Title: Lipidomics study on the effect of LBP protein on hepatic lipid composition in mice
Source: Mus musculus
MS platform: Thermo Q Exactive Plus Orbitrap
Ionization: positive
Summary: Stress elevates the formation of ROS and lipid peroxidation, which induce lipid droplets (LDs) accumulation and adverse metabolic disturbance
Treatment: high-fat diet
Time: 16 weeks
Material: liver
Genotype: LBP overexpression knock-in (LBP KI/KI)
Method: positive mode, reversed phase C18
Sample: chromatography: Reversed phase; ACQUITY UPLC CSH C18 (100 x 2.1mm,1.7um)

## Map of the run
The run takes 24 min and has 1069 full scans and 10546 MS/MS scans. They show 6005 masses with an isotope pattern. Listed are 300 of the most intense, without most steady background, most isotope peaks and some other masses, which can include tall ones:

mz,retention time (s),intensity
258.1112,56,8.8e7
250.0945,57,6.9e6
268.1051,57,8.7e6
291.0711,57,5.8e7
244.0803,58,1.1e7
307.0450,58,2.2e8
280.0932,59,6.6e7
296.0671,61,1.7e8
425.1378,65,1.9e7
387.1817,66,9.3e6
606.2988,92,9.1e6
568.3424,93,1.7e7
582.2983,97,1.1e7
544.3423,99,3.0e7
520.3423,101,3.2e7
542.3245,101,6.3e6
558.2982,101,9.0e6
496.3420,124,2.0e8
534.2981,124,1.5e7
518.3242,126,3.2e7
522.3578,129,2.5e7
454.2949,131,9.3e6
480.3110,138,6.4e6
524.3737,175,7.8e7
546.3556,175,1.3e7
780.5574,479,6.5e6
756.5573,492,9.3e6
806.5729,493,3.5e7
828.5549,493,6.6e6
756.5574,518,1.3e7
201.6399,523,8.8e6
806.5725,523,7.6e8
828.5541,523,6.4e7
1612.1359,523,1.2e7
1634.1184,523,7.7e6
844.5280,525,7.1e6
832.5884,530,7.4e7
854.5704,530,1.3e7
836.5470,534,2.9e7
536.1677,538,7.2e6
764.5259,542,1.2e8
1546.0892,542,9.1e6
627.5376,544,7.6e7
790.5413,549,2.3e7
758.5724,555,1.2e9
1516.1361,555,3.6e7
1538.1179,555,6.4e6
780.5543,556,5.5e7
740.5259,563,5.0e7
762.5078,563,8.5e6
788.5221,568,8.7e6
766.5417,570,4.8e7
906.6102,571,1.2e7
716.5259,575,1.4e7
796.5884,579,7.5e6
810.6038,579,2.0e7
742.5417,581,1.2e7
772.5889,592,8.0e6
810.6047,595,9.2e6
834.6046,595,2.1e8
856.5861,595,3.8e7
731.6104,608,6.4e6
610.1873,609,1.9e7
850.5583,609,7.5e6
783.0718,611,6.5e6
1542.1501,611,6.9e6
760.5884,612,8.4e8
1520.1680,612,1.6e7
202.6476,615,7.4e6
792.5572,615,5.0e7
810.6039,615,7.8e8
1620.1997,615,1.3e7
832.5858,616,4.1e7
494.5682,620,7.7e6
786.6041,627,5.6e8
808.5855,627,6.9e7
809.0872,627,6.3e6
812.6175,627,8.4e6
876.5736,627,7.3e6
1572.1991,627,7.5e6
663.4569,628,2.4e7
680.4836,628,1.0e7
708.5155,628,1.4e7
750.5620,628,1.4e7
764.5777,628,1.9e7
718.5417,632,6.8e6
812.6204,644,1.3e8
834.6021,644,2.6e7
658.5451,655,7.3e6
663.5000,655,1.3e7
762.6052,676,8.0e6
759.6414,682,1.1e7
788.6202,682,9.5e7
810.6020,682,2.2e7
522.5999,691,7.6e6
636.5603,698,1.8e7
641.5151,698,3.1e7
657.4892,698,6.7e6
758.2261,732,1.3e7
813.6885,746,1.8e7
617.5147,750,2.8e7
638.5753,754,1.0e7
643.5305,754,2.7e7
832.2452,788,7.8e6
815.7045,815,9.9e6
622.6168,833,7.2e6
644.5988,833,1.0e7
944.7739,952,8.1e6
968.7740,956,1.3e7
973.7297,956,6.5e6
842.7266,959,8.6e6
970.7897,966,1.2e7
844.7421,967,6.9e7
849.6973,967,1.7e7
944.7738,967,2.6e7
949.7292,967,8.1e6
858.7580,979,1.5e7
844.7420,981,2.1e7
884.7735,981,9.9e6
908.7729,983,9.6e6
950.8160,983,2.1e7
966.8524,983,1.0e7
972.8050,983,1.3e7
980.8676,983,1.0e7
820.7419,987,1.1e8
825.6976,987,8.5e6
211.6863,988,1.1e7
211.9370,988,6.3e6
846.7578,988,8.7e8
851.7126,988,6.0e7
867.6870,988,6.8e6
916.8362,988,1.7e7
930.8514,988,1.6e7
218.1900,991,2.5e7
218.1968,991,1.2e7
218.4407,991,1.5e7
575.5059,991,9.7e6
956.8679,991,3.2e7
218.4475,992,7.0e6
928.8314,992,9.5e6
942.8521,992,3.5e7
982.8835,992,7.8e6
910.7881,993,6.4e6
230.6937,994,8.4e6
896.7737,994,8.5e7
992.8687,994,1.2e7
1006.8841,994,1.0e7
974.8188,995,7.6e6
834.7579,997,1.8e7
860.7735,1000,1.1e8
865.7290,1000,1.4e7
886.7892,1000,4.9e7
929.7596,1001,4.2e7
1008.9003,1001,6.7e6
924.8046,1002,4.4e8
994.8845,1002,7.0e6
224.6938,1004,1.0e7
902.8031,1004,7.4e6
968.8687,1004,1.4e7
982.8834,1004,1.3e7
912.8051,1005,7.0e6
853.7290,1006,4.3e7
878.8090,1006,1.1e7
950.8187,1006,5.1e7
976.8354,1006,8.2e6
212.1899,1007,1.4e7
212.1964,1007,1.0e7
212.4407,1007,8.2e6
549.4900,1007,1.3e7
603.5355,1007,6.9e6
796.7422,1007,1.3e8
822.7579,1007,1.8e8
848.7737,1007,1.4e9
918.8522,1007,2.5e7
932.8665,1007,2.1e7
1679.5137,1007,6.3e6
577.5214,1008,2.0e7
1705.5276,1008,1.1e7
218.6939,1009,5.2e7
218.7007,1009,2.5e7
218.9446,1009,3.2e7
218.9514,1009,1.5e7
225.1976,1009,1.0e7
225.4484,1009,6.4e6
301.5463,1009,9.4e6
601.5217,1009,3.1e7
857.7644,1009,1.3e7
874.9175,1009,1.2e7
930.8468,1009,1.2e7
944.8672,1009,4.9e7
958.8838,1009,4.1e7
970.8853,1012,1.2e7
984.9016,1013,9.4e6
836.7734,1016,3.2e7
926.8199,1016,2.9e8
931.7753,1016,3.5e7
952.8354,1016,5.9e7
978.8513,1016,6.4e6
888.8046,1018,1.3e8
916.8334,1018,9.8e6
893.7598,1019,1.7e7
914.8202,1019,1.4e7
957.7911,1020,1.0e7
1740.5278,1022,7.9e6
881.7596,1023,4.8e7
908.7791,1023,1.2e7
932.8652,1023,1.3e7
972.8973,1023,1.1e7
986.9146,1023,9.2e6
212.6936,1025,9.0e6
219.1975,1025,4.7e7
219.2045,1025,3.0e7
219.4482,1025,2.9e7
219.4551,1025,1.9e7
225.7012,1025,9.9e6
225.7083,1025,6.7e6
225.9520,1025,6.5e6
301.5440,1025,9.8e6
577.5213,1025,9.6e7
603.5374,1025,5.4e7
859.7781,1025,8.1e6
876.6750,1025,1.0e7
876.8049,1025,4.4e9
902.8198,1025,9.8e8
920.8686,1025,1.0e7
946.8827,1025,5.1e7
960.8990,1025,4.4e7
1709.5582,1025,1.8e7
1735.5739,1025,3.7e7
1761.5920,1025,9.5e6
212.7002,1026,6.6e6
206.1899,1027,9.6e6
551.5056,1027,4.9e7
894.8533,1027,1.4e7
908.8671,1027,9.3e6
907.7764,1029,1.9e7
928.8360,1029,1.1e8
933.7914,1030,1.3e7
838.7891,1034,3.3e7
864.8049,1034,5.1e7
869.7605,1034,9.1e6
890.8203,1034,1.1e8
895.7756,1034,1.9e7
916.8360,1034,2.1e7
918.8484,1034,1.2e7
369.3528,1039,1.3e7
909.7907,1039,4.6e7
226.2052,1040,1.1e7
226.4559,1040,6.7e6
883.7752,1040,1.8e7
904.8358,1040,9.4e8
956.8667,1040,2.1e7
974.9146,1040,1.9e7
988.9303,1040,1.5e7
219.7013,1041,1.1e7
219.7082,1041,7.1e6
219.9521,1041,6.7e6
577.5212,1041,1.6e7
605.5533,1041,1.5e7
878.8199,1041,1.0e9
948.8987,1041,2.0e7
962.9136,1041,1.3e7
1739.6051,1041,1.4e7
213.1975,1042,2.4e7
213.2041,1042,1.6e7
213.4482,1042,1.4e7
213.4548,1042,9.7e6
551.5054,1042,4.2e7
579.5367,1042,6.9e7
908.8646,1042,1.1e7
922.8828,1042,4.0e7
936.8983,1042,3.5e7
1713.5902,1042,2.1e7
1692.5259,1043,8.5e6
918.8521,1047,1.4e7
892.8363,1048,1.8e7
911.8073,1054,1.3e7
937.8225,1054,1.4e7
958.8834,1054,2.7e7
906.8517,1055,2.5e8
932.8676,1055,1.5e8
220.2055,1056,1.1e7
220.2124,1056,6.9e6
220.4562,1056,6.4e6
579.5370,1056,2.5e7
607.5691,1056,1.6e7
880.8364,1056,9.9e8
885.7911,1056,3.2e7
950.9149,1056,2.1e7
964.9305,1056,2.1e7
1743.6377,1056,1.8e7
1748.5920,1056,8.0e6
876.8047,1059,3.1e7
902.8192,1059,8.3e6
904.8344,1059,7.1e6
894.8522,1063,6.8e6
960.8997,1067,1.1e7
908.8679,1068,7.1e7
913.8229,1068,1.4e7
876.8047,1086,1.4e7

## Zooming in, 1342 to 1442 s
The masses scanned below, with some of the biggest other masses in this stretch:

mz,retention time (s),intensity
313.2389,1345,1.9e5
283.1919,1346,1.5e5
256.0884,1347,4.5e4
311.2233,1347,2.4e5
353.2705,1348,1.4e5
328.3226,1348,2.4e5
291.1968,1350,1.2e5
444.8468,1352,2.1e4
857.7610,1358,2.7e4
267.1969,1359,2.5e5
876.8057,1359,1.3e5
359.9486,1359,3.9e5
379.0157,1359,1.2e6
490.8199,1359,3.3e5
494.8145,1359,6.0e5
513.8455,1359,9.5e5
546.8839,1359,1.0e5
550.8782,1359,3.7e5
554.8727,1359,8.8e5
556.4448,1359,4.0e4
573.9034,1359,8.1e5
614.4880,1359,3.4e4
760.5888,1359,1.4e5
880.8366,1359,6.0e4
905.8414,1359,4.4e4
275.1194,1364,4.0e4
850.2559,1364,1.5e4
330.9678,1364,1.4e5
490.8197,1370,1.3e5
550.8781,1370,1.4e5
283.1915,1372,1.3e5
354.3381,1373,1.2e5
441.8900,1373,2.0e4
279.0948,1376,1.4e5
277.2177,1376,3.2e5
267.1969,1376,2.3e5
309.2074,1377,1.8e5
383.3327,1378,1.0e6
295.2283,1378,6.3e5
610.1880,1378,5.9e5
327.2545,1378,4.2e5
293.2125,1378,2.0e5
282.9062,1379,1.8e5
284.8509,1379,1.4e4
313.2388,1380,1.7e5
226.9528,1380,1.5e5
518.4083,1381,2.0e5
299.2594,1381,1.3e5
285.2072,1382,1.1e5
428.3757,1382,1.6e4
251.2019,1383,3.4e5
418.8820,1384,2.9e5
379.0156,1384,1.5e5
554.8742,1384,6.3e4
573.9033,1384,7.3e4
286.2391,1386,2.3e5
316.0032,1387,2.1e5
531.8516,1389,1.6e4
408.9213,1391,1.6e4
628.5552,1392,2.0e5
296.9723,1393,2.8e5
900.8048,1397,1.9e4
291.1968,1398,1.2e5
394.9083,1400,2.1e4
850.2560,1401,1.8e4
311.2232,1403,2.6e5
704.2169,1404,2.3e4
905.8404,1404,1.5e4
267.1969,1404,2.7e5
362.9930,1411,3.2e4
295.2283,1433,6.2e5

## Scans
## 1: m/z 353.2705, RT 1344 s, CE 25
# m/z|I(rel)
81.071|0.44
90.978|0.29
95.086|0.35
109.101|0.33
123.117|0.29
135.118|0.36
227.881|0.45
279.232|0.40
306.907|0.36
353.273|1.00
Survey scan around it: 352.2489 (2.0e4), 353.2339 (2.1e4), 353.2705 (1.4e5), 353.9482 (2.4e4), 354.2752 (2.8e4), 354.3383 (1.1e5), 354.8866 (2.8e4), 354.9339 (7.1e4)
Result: Tentative composition C21H37O4+. A better scan would help confirm this.

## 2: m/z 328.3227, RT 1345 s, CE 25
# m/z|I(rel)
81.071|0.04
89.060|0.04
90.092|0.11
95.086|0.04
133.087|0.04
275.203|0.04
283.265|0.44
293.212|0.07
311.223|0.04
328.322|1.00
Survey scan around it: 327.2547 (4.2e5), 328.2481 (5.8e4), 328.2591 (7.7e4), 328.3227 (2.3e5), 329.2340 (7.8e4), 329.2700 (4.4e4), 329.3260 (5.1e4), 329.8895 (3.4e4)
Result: Composition C20H42NO2+; not identified further. Confidence 0.99.
Ranked candidates for C20H41NO2 [M+H]+:
2-(dimethylamino)ethyl hexadecanoate, CCCCCCCCCCCCCCCC(=O)OCCN(C)C, p=0.25
1-(dimethylamino)ethyl hexadecanoate, CCCCCCCCCCCCCCCC(=O)OC(C)N(C)C, p=0.07
N-ethyl-N-(2-hydroxyethyl)hexadecanamide, CCCCCCCCCCCCCCCC(=O)N(CC)CCO, p=0.06
none of these, p=0.62
Assigned peaks:
81.071 C6H9+
90.092 C4H12NO+
95.086 C7H11+
283.265 C18H35O2+ loss of C2H7N
328.322 C20H42NO2+ precursor

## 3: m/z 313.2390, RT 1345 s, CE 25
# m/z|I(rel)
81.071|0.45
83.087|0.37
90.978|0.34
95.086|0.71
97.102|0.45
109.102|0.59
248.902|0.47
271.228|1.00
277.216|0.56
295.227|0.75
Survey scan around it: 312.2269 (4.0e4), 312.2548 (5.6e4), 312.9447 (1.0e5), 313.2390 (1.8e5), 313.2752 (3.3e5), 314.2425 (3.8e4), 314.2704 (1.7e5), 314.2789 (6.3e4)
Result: Composition C18H33O4+; not identified further. Confidence 0.98.
Assigned peaks:
81.071 C6H9+
83.087 C6H11+
95.086 C7H11+
97.102 C7H13+
109.102 C8H13+
271.228 C16H31O3+ loss of C2H2O

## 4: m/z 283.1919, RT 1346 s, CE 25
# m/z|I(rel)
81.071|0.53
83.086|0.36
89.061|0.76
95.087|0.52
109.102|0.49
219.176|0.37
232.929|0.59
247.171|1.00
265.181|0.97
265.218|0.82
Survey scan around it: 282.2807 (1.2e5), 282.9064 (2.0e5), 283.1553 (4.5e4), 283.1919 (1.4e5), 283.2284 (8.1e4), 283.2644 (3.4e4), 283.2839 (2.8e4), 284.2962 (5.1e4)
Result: Composition C16H27O4+; not identified further. Confidence 0.98.
Assigned peaks:
81.071 C6H9+
83.086 C6H11+
95.087 C7H11+ loss of C9H16O4
109.102 C8H13+ loss of C8H14O4
219.176 C15H23O+ loss of CH2O2 + H2O
247.171 C16H23O2+ loss of 2 H2O
265.181 C16H25O3+ loss of H2O

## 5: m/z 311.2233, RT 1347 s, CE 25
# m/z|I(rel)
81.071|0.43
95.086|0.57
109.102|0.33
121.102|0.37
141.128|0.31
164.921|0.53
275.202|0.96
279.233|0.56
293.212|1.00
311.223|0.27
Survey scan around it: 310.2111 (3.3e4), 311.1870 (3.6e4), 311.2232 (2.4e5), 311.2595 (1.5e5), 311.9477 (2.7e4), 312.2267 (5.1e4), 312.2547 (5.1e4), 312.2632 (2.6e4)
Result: Composition C18H31O4+; not identified further. Confidence 1.00.
Assigned peaks:
81.071 C6H9+
95.086 C7H11+
109.102 C8H13+
121.102 C9H13+ loss of C9H18O4
141.128 C9H17O+ loss of C9H14O3
293.212 C18H29O3+ loss of H2O
311.223 C18H31O4+ precursor

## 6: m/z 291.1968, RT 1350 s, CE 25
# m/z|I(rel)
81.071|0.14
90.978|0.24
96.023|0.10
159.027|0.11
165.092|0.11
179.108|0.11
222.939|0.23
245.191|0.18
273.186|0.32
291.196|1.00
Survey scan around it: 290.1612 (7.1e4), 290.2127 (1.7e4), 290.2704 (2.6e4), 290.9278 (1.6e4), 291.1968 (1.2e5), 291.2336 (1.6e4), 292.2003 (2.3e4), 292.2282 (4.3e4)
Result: Composition C18H27O3+; not identified further.

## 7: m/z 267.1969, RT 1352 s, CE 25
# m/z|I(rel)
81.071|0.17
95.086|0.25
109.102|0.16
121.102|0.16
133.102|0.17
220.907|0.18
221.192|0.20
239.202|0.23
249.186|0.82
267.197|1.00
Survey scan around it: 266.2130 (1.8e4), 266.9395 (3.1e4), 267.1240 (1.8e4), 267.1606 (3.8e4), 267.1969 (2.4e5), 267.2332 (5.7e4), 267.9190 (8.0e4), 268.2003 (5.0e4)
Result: Composition C16H27O3+; not identified further. Confidence 1.00.
Assigned peaks:
81.071 C6H9+ loss of C10H18O3
95.086 C7H11+ loss of C9H16O3
109.102 C8H13+ loss of C8H14O3
121.102 C9H13+ loss of C7H14O3
133.102 C10H13+ loss of C6H14O3
221.192 C15H25O+ loss of CH2O2
239.202 C15H27O2+ loss of CO
267.197 C16H27O3+ precursor

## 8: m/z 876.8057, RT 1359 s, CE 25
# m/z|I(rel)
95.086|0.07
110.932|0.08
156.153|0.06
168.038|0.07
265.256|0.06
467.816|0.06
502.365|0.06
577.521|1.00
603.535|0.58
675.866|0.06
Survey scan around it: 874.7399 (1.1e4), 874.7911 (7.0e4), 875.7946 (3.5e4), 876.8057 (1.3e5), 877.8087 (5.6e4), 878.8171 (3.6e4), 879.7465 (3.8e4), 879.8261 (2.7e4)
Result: Composition C55H106NO6+; not identified further.

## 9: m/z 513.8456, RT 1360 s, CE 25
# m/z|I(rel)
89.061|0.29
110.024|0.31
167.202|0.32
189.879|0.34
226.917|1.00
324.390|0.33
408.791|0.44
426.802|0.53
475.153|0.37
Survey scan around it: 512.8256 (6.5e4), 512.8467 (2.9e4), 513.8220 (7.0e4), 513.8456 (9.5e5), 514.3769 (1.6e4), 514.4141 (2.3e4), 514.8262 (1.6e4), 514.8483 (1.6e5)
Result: Likely inorganic or metal-containing ion. A better scan would help confirm this. Confidence 0.78.

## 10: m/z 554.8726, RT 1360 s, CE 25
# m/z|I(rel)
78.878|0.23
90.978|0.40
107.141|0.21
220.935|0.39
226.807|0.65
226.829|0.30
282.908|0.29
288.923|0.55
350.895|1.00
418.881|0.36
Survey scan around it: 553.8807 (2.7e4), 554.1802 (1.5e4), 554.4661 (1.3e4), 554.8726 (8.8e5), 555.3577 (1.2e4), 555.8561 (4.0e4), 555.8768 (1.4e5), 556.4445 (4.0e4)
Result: Likely inorganic or metal-containing ion. Confidence 0.65.

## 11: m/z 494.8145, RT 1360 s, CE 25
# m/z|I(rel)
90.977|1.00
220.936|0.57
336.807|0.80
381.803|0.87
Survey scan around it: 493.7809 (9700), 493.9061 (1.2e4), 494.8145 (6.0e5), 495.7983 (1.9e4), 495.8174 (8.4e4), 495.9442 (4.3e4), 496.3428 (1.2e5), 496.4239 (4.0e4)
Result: Likely inorganic or metal-containing ion. Confidence 0.65.

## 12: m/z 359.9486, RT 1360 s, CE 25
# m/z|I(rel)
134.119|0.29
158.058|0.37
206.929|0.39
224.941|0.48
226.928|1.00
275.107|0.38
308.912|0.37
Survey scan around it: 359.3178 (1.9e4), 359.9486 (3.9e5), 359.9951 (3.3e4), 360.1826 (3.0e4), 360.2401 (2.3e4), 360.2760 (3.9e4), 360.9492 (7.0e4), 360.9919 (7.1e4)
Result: Likely inorganic or metal-containing ion. Confidence 0.65.

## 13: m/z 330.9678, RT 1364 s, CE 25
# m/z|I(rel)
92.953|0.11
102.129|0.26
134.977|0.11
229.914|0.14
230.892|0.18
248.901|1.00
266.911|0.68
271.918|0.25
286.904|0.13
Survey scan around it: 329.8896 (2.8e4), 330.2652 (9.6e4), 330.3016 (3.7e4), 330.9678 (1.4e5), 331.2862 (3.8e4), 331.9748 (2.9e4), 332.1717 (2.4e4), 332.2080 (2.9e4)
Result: Likely inorganic or metal-containing ion. Confidence 0.80. The spectrum may be mixed.

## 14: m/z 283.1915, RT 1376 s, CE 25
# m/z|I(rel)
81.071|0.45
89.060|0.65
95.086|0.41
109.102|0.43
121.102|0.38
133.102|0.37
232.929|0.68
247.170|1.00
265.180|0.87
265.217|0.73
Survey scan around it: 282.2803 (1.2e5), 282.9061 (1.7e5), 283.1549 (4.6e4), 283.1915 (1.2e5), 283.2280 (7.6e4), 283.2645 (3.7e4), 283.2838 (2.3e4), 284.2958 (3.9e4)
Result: Composition C16H27O4+; not identified further. Confidence 1.00.
Assigned peaks:
81.071 C6H9+
95.086 C7H11+ loss of C9H16O4
109.102 C8H13+ loss of C8H14O4
121.102 C9H13+ loss of C7H14O4
133.102 C10H13+ loss of C6H14O4
247.170 C16H23O2+ loss of 2 H2O

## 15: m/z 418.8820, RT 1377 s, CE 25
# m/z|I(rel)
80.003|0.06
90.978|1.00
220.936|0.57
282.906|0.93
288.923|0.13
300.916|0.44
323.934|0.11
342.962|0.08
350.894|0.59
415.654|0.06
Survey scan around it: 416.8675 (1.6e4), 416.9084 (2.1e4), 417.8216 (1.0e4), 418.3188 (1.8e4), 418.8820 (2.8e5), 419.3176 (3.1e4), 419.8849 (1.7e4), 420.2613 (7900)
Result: Likely inorganic or metal-containing ion. Confidence 0.80.

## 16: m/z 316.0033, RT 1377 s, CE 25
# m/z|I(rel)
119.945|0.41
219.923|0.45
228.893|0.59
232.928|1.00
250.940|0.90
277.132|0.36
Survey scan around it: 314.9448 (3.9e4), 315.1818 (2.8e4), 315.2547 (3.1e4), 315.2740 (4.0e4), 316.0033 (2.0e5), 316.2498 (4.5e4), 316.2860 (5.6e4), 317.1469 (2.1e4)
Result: Likely inorganic or metal-containing ion. Confidence 0.80.

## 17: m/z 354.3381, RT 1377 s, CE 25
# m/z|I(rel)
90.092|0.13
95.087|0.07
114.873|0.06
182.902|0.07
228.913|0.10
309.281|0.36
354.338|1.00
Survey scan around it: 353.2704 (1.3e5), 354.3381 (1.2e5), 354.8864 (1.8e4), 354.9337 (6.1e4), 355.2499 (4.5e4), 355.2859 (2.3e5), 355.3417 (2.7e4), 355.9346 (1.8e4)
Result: Ion C22H44NO2+, likely [M+H]+ of C22H43NO2; structure open. Confidence 0.95. Class: Fatty Acyls.
Ranked candidates for C22H43NO2 [M+H]+:
2-(dimethylamino)ethyl (Z)-octadec-9-enoate, CCCCCCCCC=CCCCCCCCC(=O)OCCN(C)C, p=0.11
1-(dimethylamino)ethyl (Z)-octadec-9-enoate, CCCCCCCCC=CCCCCCCCC(=O)OC(C)N(C)C, p=0.07
none of these, p=0.82
Assigned peaks:
90.092 C4H12NO+
95.087 C7H11+
309.281 C20H37O2+ loss of C2H7N
354.338 C22H44NO2+ precursor

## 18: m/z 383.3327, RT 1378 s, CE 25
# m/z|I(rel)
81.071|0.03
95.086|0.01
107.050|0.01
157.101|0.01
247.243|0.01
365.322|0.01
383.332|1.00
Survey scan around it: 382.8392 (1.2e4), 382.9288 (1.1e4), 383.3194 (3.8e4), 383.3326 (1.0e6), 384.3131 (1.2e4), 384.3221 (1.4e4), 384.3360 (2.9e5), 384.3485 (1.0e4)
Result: Tentatively 3,5-cholestadien-7-one, CC(C)CCCC(C)C1CCC2C3C(=O)C=C4C=CCCC4(C)C3CCC12C (C27H42O, [M+H]+). Confidence 0.51. Class: Steroids and steroid derivatives.
Ranked candidates:
3,5-cholestadien-7-one, CC(C)CCCC(C)C1CCC2C3C(=O)C=C4C=CCCC4(C)C3CCC12C as [M+H]+, p=0.51
CC(C)CCCC(C)C1CCC2C3=CC=C4CC(=O)CCC4(C)C3CCC21C as [M+H]+, p=0.13
7-Oxocholesterol, CC(C)CCCC(C)C1CCC2C3C(=O)C=C4CC(O)CCC4(C)C3CCC12C as [M+H-H2O]+, p=0.04
CC(C)CCCC(C)C1CCC2C3C(C=O)=C4C=CCCC4(C)C3CCC12C as [M+H]+, p=0.04
none of these, p=0.28
Assigned peaks:
81.071 C6H9+
95.086 C7H11+
107.050 C7H7O+
247.243 C18H31+ loss of C9H12O
383.332 C27H43O+ precursor

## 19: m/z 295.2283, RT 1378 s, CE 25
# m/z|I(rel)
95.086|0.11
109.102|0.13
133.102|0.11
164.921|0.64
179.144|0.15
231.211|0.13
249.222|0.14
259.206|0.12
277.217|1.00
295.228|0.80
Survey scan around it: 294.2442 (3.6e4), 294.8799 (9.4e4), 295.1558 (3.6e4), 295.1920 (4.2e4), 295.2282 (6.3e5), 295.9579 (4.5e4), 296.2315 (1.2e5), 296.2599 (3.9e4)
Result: Composition C18H31O3+; not identified further.

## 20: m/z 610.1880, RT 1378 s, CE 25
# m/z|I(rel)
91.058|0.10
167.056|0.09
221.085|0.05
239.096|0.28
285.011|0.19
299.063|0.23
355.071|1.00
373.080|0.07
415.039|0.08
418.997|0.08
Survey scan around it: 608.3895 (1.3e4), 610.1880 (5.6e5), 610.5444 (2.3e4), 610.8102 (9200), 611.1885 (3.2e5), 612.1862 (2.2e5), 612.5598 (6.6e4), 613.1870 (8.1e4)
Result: Likely siloxane background ion. Confidence 0.95.

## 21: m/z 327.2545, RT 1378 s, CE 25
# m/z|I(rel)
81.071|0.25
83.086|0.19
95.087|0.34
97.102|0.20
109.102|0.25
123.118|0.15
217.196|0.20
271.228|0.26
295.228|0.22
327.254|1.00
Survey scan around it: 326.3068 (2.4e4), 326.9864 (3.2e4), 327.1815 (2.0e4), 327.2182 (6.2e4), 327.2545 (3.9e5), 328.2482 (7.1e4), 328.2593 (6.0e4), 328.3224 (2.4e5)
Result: Composition C19H35O4+; not identified further. Confidence 0.97.
Assigned peaks:
81.071 C6H9+
83.086 C6H11+
95.087 C7H11+
97.102 C7H13+
109.102 C8H13+
123.118 C9H15+
217.196 C16H25+
327.254 C19H35O4+ precursor

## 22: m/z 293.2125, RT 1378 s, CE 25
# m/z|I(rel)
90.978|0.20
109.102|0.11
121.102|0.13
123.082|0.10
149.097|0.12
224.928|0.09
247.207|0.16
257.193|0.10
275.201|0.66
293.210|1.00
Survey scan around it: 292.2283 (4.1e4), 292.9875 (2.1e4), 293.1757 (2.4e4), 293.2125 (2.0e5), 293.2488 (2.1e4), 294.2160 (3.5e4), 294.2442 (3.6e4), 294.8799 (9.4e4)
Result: Neutral losses: 2 H2O to 257.193, CH2O2 to 247.207. Small ions: 149.097 C10H13O+, 123.082 C8H11O+, 121.102 C9H13+, 109.102 C8H13+. Formula: undetermined. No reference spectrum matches.

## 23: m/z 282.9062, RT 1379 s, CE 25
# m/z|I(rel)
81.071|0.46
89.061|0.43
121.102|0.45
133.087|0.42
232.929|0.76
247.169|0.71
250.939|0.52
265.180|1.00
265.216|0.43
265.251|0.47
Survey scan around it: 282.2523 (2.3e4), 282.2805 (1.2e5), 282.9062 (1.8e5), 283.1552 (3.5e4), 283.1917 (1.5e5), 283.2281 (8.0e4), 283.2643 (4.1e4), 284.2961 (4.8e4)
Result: Small ions: 81.071 C6H9+. Formula: undetermined. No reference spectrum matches. The spectrum may be mixed.

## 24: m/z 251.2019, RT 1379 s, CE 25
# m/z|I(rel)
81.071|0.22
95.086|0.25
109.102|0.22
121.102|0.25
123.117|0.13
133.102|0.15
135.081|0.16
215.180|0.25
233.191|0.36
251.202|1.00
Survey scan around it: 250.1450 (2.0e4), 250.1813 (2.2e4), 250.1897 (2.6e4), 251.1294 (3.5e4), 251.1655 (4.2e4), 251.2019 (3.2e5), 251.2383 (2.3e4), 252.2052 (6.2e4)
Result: Composition C16H27O2+; not identified further. Confidence 1.00.
Assigned peaks:
81.071 C6H9+ loss of C10H18O2
95.086 C7H11+ loss of C9H16O2
109.102 C8H13+ loss of C8H14O2
121.102 C9H13+ loss of C7H14O2
123.117 C9H15+ loss of C7H12O2
133.102 C10H13+ loss of C6H14O2
135.081 C9H11O+ loss of C7H16O
251.202 C16H27O2+ precursor

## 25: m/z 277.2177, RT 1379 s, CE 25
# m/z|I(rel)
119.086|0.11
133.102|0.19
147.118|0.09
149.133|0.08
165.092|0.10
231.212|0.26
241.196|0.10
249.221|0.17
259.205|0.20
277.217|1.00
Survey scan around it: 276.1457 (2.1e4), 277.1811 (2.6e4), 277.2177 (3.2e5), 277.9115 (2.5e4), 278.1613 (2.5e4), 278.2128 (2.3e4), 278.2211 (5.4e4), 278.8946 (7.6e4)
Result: Neutral losses: CH2O2 to 231.212. Small ions: 147.118 C11H15+, 133.102 C10H13+, 119.086 C9H11+. Formula: undetermined. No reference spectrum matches.

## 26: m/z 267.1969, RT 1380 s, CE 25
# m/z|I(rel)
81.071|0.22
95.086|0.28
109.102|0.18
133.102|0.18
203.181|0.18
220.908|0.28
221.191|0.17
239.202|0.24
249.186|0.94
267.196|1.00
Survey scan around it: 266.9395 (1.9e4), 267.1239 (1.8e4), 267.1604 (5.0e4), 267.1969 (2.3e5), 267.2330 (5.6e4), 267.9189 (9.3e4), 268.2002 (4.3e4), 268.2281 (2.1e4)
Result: Composition C16H27O3+; not identified further. Confidence 1.00.
Assigned peaks:
81.071 C6H9+ loss of C10H18O3
95.086 C7H11+ loss of C9H16O3
109.102 C8H13+ loss of C8H14O3
133.102 C10H13+ loss of C6H14O3
203.181 C15H23+ loss of CH2O2 + H2O
221.191 C15H25O+ loss of CH2O2
239.202 C15H27O2+ loss of CO
267.196 C16H27O3+ precursor

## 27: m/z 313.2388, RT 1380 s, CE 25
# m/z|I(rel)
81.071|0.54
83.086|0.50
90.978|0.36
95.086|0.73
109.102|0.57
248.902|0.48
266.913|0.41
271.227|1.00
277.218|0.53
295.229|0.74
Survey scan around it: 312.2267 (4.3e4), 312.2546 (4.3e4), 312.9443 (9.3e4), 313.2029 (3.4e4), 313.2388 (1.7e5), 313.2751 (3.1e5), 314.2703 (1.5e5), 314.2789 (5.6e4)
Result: Composition C18H33O4+; not identified further. Confidence 0.98. The spectrum may be mixed.
Assigned peaks:
81.071 C6H9+
83.086 C6H11+
95.086 C7H11+
109.102 C8H13+
277.218 C18H29O2+ loss of 2 H2O
295.229 C18H31O3+ loss of H2O

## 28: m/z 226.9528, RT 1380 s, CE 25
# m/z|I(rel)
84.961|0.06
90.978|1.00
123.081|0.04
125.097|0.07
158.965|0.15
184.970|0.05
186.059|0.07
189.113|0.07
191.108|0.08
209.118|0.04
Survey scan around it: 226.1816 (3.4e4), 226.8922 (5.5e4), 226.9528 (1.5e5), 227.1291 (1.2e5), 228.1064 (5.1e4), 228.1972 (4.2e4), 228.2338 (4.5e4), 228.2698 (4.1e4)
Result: Likely salt cluster ion. Confidence 0.97. The spectrum may be mixed.

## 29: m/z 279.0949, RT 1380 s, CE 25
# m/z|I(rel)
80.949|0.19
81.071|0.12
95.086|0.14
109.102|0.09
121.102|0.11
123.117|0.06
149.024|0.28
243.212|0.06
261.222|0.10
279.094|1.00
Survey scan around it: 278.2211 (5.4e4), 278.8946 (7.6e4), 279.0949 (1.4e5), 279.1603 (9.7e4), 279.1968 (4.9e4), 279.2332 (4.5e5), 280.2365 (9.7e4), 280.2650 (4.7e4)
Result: Small ions: 95.086 C7H11+, 81.071 C6H9+. Formula: undetermined. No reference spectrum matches. The spectrum may be mixed.

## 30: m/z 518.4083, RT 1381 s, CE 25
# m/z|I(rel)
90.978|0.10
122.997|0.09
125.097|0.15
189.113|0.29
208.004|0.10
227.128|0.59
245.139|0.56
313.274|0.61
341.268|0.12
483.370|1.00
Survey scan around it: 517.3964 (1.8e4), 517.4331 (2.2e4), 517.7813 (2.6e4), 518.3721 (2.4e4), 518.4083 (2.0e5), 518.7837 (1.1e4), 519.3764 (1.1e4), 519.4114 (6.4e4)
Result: Composition C28H56NO7+; not identified further. A better scan would help confirm this.

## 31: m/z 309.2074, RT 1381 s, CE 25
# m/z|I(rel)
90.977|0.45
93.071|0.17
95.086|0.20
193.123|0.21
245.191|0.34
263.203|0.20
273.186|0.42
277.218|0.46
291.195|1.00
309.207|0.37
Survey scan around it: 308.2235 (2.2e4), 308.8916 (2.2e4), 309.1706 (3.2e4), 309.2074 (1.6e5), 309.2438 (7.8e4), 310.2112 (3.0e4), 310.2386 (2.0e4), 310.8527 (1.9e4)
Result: Composition C18H29O4+; not identified further. The spectrum may be mixed.

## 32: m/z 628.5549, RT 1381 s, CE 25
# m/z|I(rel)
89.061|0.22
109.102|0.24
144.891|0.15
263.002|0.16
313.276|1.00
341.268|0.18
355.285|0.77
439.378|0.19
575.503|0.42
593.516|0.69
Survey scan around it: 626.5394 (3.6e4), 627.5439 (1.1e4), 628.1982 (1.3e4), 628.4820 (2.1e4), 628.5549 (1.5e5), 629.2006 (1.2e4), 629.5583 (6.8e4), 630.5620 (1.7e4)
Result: Ion C37H74NO6+, likely [M+NH4]+ of C37H70O6; structure open. Confidence 0.86. Class: Glycerolipids. A better scan would help confirm this.
Assigned peaks:
109.102 C8H13+
313.276 C19H37O3+
593.516 C37H69O5+ loss of H2O + NH3

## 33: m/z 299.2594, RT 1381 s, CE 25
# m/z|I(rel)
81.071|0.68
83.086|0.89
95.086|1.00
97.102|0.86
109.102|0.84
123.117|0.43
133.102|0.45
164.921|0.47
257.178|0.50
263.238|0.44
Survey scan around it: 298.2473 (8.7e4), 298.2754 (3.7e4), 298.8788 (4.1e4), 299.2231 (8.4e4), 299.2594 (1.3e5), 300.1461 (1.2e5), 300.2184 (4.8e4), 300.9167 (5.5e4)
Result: Ion C18H35O3+, likely [M+H]+ of C18H34O3; structure open. Confidence 0.77. The spectrum may be mixed.
Ranked candidates for C18H34O3 [M+H]+:
FA 18:1+1O, CCCCCCCCC1OC1CCCCCCCC(=O)O, p=0.07
10-Oxooctadecanoic acid, CCCCCCCCC(=O)CCCCCCCCC(=O)O, p=0.05
12-Oxooctadecanoic acid, CCCCCCC(=O)CCCCCCCCCCC(=O)O, p=0.04
none of these, p=0.84
Assigned peaks:
81.071 C6H9+
83.086 C6H11+
95.086 C7H11+
97.102 C7H13+
109.102 C8H13+ loss of C10H22O3
123.117 C9H15+ loss of C9H20O3
133.102 C10H13+

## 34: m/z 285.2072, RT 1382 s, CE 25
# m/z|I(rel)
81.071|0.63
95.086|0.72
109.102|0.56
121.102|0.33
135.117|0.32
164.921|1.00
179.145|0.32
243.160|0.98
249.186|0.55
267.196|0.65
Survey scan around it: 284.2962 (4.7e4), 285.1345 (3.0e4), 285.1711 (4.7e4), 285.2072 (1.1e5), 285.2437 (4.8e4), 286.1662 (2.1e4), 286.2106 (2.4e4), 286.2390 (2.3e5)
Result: Composition C16H29O4+; not identified further. Confidence 0.98. The spectrum may be mixed.
Assigned peaks:
81.071 C6H9+
95.086 C7H11+ loss of C9H18O4
109.102 C8H13+ loss of C8H16O4
121.102 C9H13+ loss of C7H16O4
135.117 C10H15+ loss of C6H14O4
179.145 C12H19O+ loss of C4H10O3
243.160 C13H23O4+ loss of C3H6
249.186 C16H25O2+ loss of 2 H2O

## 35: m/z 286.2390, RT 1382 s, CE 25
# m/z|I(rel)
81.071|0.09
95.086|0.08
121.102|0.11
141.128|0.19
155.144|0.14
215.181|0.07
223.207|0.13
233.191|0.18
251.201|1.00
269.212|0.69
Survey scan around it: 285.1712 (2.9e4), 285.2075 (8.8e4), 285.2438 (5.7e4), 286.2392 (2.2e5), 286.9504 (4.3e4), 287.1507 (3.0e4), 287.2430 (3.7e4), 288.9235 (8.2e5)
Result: Ion C16H32NO3+, likely [M+NH4]+ of C16H28O3; structure open.

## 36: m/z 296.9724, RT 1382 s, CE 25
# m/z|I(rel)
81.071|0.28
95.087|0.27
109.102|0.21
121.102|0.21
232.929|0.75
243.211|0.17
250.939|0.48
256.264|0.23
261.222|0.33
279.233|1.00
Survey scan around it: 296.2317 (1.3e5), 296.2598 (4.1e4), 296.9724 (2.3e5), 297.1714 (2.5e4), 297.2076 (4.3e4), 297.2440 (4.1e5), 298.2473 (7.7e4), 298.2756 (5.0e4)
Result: Small ions: 95.087 C7H11+, 81.071 C6H9+. Formula: undetermined. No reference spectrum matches. The spectrum may be mixed.

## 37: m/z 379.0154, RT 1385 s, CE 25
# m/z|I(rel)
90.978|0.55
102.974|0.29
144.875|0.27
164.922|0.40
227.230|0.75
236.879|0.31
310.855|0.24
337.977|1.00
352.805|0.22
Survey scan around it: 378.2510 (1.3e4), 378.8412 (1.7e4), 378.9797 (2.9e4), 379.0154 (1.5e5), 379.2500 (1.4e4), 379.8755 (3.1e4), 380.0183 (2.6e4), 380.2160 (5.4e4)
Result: Likely inorganic or metal-containing ion. Confidence 0.65.

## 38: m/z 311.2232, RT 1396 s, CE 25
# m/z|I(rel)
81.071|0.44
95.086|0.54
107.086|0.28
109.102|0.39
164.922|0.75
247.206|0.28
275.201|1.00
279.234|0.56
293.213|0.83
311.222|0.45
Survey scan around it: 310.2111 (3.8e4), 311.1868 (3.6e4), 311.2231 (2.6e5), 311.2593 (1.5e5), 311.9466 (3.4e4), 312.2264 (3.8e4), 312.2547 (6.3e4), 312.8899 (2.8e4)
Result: Composition C18H31O4+; not identified further. Confidence 0.99.
Assigned peaks:
81.071 C6H9+
95.086 C7H11+
107.086 C8H11+
109.102 C8H13+
293.213 C18H29O3+ loss of H2O
311.222 C18H31O4+ precursor

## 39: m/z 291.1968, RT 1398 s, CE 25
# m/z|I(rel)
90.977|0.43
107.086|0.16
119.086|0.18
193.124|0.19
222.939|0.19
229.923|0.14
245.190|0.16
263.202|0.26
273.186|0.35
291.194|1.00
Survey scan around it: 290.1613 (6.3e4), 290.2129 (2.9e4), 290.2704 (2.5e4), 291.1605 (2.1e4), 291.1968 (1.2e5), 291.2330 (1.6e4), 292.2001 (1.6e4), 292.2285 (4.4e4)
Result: Neutral losses: H2O to 273.186, CO to 263.202. Small ions: 119.086 C9H11+, 107.086 C8H11+. Formula: undetermined. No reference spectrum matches.

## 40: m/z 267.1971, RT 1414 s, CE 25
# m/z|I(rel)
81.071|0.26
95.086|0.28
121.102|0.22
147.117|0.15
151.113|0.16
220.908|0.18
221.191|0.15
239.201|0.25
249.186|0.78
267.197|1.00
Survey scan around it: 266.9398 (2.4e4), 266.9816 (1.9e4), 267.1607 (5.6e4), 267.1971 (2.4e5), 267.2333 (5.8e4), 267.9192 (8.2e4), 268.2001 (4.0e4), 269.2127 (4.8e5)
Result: Composition C16H27O3+; not identified further. Confidence 1.00.
Assigned peaks:
81.071 C6H9+ loss of C10H18O3
95.086 C7H11+ loss of C9H16O3
121.102 C9H13+ loss of C7H14O3
151.113 C10H15O+ loss of C6H12O2
221.191 C15H25O+ loss of CH2O2
267.197 C16H27O3+ precursor

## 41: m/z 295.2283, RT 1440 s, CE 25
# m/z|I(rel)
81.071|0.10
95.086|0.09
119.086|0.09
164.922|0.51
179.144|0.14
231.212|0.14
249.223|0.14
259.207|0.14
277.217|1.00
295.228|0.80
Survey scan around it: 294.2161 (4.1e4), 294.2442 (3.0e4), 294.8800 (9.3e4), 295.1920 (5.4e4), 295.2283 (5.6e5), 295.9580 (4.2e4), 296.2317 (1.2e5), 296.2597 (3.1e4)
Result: Composition C18H31O3+; not identified further.

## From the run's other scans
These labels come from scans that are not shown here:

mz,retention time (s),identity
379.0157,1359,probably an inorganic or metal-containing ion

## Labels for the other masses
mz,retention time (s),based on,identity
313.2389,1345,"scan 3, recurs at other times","C18H33O4+ (perhaps background, or a peak's tail)"
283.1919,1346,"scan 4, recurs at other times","C16H27O4+ (perhaps background, or a peak's tail)"
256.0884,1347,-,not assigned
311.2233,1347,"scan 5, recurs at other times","C18H31O4+ (perhaps background, or a peak's tail)"
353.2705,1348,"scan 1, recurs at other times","tentatively C21H37O4+ (perhaps background, or a peak's tail)"
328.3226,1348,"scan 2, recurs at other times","C20H42NO2+ (perhaps background, or a peak's tail)"
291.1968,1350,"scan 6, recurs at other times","probably C18H27O3+ (perhaps background, or a peak's tail)"
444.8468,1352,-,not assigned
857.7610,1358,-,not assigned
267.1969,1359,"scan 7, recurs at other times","C16H27O3+ (perhaps background, or a peak's tail)"
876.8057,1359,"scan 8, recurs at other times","probably C55H106NO6+ (perhaps background, or a peak's tail)"
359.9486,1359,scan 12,probably an inorganic or metal-containing ion
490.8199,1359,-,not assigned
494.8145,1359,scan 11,probably an inorganic or metal-containing ion
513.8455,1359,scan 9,probably an inorganic or metal-containing ion
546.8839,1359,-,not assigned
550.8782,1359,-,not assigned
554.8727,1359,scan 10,probably an inorganic or metal-containing ion
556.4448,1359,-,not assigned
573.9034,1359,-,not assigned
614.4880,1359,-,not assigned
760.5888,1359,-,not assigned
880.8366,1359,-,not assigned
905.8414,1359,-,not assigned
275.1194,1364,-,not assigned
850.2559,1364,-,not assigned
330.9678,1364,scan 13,probably an inorganic or metal-containing ion
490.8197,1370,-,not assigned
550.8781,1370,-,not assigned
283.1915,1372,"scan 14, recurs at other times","C16H27O4+ (perhaps background, or a peak's tail)"
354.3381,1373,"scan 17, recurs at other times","probably C22H43NO2 [M+H]+ (perhaps background, or a peak's tail)"
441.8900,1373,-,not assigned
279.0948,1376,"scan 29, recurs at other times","not assigned (perhaps background, or a peak's tail)"
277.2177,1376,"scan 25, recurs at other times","not assigned (perhaps background, or a peak's tail)"
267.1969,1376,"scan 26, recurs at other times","C16H27O3+ (perhaps background, or a peak's tail)"
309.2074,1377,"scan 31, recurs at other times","probably C18H29O4+ (the spectrum may be mixed) (perhaps background, or a peak's tail)"
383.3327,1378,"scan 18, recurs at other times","tentatively 3,5-cholestadien-7-one, C27H42O [M+H]+ (perhaps background, or a peak's tail)"
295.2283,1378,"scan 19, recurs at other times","probably C18H31O3+ (perhaps background, or a peak's tail)"
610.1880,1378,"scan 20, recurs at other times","probably a siloxane background ion (perhaps background, or a peak's tail)"
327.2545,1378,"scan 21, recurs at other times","C19H35O4+ (perhaps background, or a peak's tail)"
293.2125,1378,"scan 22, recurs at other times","not assigned (perhaps background, or a peak's tail)"
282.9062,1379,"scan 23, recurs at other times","not assigned (perhaps background, or a peak's tail)"
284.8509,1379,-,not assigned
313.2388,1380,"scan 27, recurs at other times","C18H33O4+ (the spectrum may be mixed) (perhaps background, or a peak's tail)"
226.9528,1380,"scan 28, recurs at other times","probably a salt cluster ion (perhaps background, or a peak's tail)"
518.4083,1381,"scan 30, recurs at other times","probably C28H56NO7+ (perhaps background, or a peak's tail)"
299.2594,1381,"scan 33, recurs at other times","probably C18H34O3 [M+H]+ (the spectrum may be mixed) (perhaps background, or a peak's tail)"
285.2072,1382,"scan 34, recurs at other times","C16H29O4+ (the spectrum may be mixed) (perhaps background, or a peak's tail)"
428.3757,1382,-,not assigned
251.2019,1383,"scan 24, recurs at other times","C16H27O2+ (perhaps background, or a peak's tail)"
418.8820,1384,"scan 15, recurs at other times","probably an inorganic or metal-containing ion (perhaps background, or a peak's tail)"
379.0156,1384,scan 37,probably an inorganic or metal-containing ion
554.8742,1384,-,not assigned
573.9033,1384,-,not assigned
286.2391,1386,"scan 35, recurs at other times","probably C16H28O3 [M+NH4]+ (perhaps background, or a peak's tail)"
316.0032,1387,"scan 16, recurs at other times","probably an inorganic or metal-containing ion (perhaps background, or a peak's tail)"
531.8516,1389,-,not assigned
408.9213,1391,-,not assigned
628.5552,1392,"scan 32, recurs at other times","probably C37H70O6 [M+NH4]+ (perhaps background, or a peak's tail)"
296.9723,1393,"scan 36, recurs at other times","not assigned (perhaps background, or a peak's tail)"
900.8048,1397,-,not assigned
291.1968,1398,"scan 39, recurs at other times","not assigned (perhaps background, or a peak's tail)"
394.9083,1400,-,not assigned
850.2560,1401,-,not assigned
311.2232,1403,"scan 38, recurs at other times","C18H31O4+ (perhaps background, or a peak's tail)"
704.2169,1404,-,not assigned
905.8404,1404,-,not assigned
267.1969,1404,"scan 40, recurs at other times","C16H27O3+ (perhaps background, or a peak's tail)"
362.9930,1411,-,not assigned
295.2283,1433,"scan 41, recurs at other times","probably C18H31O3+ (perhaps background, or a peak's tail)"